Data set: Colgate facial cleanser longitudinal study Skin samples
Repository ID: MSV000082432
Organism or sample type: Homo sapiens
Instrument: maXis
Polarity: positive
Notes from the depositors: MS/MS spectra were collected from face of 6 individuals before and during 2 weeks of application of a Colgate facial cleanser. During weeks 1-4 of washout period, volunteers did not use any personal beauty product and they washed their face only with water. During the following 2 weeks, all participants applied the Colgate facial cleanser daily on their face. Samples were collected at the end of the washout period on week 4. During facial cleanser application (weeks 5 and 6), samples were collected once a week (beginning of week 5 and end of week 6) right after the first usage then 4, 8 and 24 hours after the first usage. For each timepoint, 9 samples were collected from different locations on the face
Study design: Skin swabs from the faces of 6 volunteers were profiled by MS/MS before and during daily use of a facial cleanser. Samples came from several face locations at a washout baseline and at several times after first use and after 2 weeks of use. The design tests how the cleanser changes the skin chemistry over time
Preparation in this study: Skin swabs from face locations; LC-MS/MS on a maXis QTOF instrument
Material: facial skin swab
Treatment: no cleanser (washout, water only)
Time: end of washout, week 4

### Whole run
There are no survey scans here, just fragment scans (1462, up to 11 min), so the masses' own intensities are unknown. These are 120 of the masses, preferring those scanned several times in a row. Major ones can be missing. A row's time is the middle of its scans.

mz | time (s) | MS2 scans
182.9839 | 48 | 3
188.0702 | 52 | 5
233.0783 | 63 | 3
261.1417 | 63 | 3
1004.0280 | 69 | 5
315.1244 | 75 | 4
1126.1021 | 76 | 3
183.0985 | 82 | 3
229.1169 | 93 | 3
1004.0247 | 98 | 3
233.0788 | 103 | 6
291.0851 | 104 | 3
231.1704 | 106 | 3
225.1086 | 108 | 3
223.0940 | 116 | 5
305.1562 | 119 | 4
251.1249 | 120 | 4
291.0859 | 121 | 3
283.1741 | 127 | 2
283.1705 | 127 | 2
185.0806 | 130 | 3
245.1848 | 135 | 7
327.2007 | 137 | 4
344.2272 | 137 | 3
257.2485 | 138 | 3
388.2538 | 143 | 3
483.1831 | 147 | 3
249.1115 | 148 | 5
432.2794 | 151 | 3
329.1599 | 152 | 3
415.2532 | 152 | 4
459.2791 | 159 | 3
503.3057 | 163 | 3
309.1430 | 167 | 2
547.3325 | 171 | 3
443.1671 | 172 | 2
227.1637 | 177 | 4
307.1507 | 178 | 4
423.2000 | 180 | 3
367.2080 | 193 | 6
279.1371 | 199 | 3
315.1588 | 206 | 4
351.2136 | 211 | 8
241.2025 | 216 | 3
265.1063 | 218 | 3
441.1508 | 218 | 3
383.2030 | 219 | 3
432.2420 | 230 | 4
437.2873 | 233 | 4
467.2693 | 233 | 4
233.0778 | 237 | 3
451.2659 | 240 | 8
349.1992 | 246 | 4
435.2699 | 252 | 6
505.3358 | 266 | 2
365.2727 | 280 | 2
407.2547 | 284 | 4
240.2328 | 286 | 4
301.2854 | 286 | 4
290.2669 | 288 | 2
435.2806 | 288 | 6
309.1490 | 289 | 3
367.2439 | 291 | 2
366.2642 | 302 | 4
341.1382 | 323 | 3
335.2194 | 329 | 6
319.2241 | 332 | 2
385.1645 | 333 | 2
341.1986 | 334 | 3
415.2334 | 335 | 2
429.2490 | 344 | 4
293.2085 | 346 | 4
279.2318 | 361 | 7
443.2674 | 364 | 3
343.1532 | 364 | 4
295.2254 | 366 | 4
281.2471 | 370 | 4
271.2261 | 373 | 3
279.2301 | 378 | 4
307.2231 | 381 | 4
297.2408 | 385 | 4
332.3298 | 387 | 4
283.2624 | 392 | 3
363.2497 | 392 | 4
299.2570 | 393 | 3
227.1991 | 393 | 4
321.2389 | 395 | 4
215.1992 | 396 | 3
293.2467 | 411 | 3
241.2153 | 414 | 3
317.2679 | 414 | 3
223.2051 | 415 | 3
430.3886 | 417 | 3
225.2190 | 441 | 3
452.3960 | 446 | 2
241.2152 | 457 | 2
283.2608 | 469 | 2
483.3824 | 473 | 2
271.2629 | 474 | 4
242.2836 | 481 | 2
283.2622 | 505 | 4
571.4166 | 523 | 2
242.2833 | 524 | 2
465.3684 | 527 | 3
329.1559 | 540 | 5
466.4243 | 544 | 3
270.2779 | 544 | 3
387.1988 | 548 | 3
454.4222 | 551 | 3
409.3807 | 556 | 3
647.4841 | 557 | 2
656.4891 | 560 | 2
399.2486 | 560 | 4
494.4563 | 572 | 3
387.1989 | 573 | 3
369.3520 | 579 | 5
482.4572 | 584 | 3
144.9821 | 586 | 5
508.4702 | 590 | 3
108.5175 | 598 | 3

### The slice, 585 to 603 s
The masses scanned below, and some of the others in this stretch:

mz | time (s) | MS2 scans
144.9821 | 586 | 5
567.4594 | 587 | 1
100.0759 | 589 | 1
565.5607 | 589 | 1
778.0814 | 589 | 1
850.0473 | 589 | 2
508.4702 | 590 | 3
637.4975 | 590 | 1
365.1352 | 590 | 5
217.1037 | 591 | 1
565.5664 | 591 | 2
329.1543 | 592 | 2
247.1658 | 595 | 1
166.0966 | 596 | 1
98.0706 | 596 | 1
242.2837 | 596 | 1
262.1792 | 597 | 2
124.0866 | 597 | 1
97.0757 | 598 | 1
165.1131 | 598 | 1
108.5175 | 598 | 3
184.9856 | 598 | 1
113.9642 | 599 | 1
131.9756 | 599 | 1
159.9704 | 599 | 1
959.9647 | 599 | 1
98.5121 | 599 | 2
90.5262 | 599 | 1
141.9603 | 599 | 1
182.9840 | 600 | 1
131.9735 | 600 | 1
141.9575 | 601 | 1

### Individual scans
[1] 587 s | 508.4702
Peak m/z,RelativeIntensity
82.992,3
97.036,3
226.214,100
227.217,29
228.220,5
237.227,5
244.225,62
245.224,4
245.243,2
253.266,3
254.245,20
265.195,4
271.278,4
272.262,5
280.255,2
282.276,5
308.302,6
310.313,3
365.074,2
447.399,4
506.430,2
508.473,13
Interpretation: Likely the lipid Cer 32:2;O2 (C32H61NO3, [M+H]+). Estimated probability 0.88.
Peak formulas, by exact mass:
  m/z 226.214 C14H28NO+
  m/z 244.225 C14H30NO2+
  m/z 254.245 C16H32NO+
  m/z 508.473 precursor

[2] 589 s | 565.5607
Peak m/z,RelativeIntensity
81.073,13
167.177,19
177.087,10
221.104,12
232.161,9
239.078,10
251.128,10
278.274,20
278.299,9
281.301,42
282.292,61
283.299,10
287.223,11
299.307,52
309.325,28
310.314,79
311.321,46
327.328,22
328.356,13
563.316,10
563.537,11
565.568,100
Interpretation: Tentative composition C36H73N2O2+. This scan alone may not settle the call.

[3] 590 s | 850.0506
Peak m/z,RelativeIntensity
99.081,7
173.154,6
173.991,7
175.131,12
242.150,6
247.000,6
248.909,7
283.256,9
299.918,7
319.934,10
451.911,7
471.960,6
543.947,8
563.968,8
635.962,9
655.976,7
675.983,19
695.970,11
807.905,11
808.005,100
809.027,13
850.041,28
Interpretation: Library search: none. Formula: undetermined. Neutral losses: C3H6 to 808.005.

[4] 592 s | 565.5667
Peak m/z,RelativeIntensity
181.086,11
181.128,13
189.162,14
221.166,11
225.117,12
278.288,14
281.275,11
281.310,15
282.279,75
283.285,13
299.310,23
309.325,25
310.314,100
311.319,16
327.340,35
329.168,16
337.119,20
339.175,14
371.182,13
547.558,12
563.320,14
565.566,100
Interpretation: Tentative composition C36H73N2O2+.

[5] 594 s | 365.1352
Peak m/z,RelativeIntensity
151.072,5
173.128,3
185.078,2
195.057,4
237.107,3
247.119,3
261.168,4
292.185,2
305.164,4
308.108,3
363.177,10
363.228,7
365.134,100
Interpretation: Tentative composition C20H22NaO5+. This ion alone may not settle the call.

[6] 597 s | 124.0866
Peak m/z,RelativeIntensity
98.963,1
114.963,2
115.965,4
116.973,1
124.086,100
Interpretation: Tentative composition C6H10N3+.

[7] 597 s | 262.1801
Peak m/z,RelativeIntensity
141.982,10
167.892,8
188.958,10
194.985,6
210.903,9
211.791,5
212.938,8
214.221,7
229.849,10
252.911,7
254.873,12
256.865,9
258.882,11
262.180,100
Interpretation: Tentative composition C16H24NO2+. This scan alone may not settle the call.

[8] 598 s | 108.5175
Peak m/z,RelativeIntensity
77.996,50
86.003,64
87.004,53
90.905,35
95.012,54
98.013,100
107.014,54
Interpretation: Reads as inorganic or metal-containing ion. This scan alone may not settle the call. Estimated probability 0.78.

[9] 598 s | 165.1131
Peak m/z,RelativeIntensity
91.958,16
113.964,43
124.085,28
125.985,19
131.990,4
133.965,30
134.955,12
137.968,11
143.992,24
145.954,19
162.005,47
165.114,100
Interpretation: Tentative composition C8H13N4+. This scan alone may not settle the call. Some main peaks are unassigned, so the spectrum may be mixed.

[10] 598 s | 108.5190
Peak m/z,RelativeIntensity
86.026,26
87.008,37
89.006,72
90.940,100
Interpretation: Reads as inorganic or metal-containing ion. This scan alone may not settle the call. Estimated probability 0.64.

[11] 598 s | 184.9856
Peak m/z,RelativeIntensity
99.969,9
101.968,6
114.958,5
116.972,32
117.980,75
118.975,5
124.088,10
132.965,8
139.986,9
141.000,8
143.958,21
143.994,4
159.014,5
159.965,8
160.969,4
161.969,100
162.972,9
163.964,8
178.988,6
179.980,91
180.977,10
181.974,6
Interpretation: Reads as inorganic or metal-containing ion. Estimated probability 0.80.

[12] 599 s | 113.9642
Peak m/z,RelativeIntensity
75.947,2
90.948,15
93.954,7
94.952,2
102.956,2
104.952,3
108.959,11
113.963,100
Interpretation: Reads as inorganic or metal-containing ion. This scan alone may not settle the call. Estimated probability 0.58.

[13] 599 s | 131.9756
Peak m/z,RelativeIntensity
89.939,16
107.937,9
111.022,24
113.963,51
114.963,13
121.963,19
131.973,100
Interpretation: Reads as inorganic or metal-containing ion. Estimated probability 0.80.

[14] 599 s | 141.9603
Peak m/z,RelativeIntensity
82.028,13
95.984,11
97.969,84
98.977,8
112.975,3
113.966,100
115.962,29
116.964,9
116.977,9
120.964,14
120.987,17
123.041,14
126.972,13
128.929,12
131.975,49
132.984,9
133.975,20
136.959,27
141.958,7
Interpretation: Tentative composition C4NO3S+. This ion alone may not settle the call. Some main peaks are unassigned, so the spectrum may be mixed.

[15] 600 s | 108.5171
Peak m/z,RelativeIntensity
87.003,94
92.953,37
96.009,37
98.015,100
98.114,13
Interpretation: Reads as inorganic or metal-containing ion. This scan alone may not settle the call. Estimated probability 0.76.

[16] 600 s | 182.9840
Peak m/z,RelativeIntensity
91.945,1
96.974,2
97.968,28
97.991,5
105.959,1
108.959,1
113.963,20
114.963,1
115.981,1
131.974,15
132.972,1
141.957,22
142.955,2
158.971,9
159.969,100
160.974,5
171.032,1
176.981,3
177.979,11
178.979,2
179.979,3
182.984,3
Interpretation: Reads as inorganic or metal-containing ion. Estimated probability 0.80.

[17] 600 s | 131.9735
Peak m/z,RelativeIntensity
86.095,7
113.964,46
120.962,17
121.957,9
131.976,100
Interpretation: Reads as inorganic or metal-containing ion. Estimated probability 0.80.

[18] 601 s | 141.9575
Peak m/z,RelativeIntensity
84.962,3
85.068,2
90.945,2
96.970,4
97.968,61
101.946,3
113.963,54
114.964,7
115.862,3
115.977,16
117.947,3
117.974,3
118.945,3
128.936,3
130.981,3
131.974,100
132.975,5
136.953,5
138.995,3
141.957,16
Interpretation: Reads as inorganic or metal-containing ion. Estimated probability 0.80.

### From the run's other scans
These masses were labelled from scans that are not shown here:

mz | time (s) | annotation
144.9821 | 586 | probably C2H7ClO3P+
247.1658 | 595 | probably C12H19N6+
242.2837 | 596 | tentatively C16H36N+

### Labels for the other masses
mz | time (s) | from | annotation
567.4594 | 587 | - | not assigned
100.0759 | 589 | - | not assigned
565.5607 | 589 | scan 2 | tentatively C36H73N2O2+
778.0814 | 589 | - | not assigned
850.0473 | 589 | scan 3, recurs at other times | not assigned (perhaps background, or a peak's tail)
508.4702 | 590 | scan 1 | likely Cer 32:2;O2, C32H61NO3 [M+H]+
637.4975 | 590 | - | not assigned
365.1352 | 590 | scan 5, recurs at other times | tentatively C20H22NaO5+ (perhaps background, or a peak's tail)
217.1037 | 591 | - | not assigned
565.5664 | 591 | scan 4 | tentatively C36H73N2O2+
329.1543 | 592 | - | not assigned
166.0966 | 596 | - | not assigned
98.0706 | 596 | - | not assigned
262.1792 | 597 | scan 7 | tentatively C16H24NO2+
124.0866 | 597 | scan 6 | tentatively C6H10N3+
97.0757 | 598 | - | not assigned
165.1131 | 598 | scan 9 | tentatively C8H13N4+ (the spectrum may be mixed)
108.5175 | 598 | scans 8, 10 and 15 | probably an inorganic or metal-containing ion
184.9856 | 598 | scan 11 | probably an inorganic or metal-containing ion
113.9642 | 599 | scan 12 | probably an inorganic or metal-containing ion
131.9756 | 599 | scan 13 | probably an inorganic or metal-containing ion
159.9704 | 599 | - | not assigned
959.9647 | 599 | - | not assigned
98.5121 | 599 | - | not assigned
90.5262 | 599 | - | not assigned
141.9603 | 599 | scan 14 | tentatively C4NO3S+ (the spectrum may be mixed)
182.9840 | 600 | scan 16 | probably an inorganic or metal-containing ion
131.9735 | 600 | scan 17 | probably an inorganic or metal-containing ion
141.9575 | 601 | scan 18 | probably an inorganic or metal-containing ion